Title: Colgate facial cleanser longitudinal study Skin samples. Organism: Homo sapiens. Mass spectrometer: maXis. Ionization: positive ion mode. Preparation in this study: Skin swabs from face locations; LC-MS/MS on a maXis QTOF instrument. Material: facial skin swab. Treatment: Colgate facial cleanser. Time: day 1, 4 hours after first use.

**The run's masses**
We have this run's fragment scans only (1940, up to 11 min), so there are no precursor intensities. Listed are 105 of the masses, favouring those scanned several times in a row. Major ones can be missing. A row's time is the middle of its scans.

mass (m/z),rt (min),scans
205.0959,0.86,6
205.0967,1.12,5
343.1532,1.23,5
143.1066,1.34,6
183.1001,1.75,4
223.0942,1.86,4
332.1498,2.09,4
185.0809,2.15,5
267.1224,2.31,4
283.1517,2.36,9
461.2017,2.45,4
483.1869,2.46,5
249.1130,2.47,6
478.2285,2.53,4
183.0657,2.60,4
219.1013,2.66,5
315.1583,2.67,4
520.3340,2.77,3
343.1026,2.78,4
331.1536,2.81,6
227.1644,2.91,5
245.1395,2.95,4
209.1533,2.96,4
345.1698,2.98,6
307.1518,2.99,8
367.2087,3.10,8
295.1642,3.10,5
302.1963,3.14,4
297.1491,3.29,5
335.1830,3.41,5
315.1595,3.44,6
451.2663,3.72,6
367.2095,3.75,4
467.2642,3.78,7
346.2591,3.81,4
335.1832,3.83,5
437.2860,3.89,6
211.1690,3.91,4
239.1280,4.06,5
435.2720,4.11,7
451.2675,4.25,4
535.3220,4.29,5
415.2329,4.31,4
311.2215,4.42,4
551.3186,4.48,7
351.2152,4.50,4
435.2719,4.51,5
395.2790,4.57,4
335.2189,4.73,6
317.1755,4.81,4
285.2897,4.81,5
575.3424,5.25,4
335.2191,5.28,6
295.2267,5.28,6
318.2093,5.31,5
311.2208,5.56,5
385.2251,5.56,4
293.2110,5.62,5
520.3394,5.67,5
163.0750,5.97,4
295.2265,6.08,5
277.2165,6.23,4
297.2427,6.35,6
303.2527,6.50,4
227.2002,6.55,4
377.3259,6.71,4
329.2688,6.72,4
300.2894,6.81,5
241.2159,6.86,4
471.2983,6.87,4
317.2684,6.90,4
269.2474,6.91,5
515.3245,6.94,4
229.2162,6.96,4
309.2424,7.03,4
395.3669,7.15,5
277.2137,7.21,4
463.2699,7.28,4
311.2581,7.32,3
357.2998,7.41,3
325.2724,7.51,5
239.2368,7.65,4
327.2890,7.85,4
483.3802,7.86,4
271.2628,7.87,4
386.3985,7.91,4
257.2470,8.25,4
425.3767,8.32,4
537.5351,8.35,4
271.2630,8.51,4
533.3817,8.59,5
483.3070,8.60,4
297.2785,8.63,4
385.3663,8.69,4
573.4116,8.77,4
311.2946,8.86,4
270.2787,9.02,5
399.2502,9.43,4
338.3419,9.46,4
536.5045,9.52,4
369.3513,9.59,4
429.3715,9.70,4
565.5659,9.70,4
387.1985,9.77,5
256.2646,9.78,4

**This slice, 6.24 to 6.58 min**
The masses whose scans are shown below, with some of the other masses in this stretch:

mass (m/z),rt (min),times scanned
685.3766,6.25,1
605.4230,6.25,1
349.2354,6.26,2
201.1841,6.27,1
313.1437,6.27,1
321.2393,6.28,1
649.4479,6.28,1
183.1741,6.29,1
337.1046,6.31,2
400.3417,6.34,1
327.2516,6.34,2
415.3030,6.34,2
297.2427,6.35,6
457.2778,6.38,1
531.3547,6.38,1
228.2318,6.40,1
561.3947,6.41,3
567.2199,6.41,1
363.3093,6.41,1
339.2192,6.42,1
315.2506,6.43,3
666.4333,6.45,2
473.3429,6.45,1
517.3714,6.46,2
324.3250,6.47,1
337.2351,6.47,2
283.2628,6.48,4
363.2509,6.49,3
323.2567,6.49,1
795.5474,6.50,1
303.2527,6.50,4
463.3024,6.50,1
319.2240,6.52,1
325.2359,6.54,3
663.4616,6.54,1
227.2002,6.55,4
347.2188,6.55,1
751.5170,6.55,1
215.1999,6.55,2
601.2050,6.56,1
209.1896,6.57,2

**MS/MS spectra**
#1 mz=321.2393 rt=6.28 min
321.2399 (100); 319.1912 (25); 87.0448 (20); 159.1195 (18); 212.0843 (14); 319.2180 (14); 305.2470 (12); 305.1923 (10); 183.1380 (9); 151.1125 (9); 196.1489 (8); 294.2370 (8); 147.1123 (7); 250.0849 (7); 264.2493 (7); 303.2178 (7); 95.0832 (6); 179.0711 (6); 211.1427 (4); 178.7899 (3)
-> Tentative composition C20H33O3+. This scan alone may not settle the call.

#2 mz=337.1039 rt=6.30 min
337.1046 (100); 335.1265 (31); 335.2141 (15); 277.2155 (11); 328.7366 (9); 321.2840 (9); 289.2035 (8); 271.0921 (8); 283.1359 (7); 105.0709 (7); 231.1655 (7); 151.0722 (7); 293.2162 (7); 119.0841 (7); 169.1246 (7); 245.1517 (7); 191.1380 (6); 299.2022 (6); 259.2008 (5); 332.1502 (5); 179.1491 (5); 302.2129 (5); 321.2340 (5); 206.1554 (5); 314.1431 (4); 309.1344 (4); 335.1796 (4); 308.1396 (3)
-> Tentative composition C18H18NaO5+. This ion alone may not settle the call.

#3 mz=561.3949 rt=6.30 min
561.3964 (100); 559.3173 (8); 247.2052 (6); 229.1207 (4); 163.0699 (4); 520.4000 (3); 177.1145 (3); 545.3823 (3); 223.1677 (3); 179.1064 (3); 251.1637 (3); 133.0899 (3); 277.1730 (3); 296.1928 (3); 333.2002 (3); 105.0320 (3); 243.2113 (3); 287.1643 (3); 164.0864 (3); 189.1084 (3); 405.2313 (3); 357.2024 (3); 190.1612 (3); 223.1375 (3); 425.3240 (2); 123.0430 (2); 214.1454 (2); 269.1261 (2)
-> Tentative composition C28H58NaO9+. This ion alone may not settle the call.

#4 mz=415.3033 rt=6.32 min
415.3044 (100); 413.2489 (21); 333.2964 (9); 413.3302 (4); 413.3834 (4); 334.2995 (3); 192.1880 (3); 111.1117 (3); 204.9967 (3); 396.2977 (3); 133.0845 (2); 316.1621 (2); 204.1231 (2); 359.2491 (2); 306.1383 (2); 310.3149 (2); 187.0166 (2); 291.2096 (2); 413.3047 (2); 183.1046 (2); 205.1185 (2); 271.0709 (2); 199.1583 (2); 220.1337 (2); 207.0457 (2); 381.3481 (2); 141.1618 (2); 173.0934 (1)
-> Tentative composition C21H44NaO6+. This ion alone may not settle the call.

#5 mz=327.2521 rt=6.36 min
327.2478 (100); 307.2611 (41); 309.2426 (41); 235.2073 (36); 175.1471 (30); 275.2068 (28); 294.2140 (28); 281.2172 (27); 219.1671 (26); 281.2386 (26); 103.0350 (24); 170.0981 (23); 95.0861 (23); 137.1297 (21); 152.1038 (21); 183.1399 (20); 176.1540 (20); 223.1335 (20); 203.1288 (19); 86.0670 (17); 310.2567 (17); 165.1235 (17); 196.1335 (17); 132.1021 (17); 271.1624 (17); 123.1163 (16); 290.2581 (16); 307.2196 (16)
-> Neutral losses: H2O to 309.2426. By mass alone: 123.1163 C9H15+, 95.0861 C7H11+.

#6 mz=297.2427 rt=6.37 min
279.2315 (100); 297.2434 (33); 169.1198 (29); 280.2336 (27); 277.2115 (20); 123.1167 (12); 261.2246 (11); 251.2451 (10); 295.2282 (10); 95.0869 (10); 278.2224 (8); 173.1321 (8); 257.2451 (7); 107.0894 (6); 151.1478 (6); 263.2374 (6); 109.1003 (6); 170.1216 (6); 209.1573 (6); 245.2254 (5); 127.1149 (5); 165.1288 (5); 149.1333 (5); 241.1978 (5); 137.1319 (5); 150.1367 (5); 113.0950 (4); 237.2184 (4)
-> Ion formula C18H33O3+; adduct and structure open. This scan alone may not settle the call. Confidence 0.98.

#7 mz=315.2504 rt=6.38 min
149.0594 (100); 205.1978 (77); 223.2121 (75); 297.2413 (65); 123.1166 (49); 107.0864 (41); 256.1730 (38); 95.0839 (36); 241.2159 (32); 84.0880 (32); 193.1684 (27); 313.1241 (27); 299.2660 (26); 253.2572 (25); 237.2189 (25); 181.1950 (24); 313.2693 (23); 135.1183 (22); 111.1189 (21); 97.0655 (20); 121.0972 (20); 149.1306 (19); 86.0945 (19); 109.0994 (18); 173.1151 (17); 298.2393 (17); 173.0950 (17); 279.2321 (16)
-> Neutral losses: H2O to 297.2413. By mass alone: 123.1166 C9H15+, 107.0864 C8H11+, 97.0655 C6H9O+.

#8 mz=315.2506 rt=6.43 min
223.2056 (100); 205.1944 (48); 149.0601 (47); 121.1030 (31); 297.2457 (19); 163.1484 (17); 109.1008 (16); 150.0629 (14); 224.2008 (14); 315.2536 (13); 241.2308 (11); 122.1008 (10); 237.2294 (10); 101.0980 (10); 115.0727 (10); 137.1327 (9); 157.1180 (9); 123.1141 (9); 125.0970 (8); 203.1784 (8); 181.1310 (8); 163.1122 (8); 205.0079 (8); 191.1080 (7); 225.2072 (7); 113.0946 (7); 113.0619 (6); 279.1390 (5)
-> Tentatively the lipid MG 15:1 (C18H34O4, [M+H]+). Confidence 0.62.

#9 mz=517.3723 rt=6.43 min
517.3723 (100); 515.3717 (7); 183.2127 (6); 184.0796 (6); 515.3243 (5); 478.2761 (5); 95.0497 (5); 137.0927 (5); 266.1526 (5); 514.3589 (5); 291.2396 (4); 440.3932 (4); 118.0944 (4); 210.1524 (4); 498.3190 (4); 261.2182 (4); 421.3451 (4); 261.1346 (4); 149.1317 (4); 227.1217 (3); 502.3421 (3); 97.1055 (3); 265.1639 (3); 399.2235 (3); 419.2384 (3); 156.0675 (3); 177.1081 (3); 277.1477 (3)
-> Tentative composition C26H54NaO8+. This ion alone may not settle the call.

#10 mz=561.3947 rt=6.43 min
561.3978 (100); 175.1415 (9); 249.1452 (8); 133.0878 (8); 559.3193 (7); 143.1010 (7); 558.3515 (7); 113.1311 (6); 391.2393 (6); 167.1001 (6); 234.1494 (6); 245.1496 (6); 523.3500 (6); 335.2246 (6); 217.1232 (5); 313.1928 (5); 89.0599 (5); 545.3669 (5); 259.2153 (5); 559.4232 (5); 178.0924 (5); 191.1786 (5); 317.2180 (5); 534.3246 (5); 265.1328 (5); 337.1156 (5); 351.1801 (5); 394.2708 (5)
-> Ion formula C28H58NaO9+; adduct and structure open. This ion alone may not settle the call.

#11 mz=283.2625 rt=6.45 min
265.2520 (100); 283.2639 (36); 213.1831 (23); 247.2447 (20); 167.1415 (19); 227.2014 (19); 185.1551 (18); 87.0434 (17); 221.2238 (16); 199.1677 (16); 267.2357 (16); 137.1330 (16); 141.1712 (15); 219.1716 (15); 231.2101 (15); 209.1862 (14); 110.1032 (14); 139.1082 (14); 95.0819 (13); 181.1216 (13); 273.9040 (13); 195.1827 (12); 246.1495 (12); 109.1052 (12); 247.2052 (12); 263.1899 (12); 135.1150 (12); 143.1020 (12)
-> Ion formula C18H35O2+; adduct and structure open. May be an in-source fragment.

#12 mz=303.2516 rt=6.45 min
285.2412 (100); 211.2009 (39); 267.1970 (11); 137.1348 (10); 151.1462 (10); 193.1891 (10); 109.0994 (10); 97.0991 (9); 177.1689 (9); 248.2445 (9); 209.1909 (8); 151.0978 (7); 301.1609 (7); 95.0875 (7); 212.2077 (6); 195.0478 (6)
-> Tentatively the lipid MG 14:0 (C17H34O4, [M+H]+). This scan alone may not settle the call. Confidence 0.53.

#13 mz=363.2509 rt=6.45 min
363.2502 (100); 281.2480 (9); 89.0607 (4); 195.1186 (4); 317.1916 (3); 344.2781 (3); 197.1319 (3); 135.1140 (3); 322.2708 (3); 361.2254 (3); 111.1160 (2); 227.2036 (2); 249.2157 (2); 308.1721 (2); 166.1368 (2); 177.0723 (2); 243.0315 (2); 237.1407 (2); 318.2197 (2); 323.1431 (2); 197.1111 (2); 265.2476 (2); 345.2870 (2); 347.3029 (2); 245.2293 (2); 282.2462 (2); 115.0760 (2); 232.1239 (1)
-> Tentative composition C22H35O4+. This scan alone may not settle the call.

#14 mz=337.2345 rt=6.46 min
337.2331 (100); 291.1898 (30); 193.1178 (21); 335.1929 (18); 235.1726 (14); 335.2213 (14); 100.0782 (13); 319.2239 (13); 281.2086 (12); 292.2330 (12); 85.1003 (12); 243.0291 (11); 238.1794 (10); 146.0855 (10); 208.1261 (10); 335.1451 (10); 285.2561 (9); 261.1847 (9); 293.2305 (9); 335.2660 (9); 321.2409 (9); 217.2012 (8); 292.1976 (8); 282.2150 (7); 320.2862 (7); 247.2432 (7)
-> Appears at about the same time as scan 8, and together they fit one molecule, C18H34O4, as [M+H]+ there and [M+Na]+ here. From this scan alone: Neutral losses: H2O to 319.2239. By mass alone: 85.1003 C6H13+.

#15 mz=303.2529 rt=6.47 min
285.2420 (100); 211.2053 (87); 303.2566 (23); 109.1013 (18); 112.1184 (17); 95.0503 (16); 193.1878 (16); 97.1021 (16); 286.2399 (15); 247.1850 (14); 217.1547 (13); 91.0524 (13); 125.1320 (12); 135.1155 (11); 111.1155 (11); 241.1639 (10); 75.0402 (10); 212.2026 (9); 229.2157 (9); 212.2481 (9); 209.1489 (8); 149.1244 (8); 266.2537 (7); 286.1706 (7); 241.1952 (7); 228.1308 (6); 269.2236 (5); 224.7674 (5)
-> Probably MG 14:0, C17H34O4, as [M+H]+. Confidence 0.90.

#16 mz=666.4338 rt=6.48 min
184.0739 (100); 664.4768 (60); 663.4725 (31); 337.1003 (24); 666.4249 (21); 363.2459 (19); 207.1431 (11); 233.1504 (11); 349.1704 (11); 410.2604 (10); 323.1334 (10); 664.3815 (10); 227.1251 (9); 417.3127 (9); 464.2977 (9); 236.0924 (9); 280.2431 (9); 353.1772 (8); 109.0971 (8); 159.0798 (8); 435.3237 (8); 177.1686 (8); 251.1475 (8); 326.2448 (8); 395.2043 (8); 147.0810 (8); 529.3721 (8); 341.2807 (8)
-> Tentative composition C33H65NO10P+.

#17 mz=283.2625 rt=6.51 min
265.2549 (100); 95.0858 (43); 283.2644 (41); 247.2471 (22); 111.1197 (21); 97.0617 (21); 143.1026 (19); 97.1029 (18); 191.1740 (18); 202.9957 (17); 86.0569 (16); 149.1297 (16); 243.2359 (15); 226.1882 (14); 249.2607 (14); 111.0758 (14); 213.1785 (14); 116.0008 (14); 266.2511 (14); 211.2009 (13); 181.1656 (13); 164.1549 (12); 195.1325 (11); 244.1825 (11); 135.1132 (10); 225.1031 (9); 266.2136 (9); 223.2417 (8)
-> C18H35O2+; most likely C18H34O2 as [M+H]+. No structure assigned. Some main peaks are unassigned, so the spectrum may be mixed.

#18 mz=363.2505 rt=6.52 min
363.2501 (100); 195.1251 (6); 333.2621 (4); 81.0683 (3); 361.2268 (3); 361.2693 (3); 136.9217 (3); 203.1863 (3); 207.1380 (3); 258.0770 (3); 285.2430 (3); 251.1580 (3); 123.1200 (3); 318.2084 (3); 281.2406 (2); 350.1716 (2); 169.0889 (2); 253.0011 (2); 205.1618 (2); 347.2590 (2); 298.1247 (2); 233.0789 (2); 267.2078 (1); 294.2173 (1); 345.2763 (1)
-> Tentative composition C22H35O4+. This scan alone may not settle the call.

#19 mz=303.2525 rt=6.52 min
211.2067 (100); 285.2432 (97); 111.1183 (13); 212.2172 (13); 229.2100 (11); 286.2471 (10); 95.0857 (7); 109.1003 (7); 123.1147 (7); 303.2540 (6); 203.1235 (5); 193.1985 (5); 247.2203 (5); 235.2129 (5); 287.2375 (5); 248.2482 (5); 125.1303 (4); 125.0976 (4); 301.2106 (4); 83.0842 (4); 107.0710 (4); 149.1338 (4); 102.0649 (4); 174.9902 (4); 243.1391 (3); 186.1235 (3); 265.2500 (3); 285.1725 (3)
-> Probably MG 14:0, C17H34O4, as [M+H]+. This scan alone may not settle the call. Confidence 0.87.

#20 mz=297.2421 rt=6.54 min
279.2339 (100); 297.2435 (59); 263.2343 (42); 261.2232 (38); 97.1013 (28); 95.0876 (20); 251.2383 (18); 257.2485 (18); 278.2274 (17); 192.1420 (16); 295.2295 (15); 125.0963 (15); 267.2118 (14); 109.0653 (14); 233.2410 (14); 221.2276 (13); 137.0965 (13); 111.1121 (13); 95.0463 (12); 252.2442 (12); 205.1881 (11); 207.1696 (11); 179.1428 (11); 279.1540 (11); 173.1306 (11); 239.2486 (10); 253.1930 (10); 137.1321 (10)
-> Ion formula C18H33O3+; adduct and structure open.

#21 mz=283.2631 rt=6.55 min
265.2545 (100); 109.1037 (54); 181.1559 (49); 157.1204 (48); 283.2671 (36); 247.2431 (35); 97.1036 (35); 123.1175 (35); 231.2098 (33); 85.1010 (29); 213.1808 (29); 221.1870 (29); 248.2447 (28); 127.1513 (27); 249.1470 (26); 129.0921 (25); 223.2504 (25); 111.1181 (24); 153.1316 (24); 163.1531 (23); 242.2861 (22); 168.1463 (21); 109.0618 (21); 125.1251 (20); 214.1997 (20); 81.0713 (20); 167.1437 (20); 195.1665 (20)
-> Ion formula C18H35O2+; adduct and structure open. Some main peaks are unassigned, so the spectrum may be mixed.

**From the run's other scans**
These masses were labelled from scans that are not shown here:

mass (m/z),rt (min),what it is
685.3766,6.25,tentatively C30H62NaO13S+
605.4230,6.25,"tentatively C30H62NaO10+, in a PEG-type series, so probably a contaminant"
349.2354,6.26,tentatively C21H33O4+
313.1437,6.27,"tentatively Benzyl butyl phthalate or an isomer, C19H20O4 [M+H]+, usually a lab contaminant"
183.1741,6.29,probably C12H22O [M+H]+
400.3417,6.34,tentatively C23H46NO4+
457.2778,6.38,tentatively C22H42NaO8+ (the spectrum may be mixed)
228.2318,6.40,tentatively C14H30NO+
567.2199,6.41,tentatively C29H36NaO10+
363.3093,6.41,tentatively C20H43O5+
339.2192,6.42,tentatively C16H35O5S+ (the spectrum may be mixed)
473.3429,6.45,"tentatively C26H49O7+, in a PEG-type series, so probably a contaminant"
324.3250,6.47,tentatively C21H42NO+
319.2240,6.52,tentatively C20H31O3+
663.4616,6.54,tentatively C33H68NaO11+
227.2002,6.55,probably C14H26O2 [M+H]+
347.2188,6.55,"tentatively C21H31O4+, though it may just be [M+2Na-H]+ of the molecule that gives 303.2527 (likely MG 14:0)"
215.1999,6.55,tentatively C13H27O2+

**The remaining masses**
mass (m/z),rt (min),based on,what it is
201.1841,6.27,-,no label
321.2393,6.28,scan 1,tentatively C20H33O3+
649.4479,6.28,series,"likely a PEG-type polymer or detergent, one of a series 44.026 Da apart in neutral mass"
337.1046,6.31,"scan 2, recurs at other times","tentatively C18H18NaO5+ (perhaps background, or a peak's tail)"
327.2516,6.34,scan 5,no label
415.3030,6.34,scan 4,tentatively C21H44NaO6+
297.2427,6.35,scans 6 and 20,probably C18H33O3+
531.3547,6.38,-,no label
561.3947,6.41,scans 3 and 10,"tentatively C28H58NaO9+, in a PEG-type series, so probably a contaminant"
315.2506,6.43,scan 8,"tentatively MG 15:1, C18H34O4 [M+H]+"
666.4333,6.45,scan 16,tentatively C33H65NO10P+
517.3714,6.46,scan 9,"tentatively C26H54NaO8+, in a PEG-type series, so probably a contaminant"
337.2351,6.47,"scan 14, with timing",probably [M+Na]+ of the molecule that gives 315.2506 (tentatively MG 15:1)
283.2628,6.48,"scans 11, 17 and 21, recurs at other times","probably C18H34O2 [M+H]+ (the spectrum may be mixed) (perhaps background, or a peak's tail)"
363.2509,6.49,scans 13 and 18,tentatively C22H35O4+
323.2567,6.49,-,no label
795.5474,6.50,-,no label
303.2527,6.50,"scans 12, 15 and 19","likely MG 14:0, C17H34O4 [M+H]+"
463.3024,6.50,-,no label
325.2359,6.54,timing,probably [M+Na]+ of the molecule that gives 303.2527 (likely MG 14:0)
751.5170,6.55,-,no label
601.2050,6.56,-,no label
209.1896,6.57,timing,probably [M+H-H2O]+ of the molecule that gives 227.2002 (C14H26O2)

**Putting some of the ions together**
- At 6.43 min, 2 masses probably come from one molecule, tentatively MG 15:1 (C18H34O4): 315.2506 [M+H]+ and 337.2351 [M+Na]+.
- At 6.50 min, 2 masses probably come from one molecule, likely MG 14:0 (C17H34O4): 303.2527 [M+H]+ and 325.2359 [M+Na]+.
- At 6.55 min, 2 masses probably come from one molecule, C14H26O2: 227.2002 [M+H]+ and 209.1896 [M+H-H2O]+.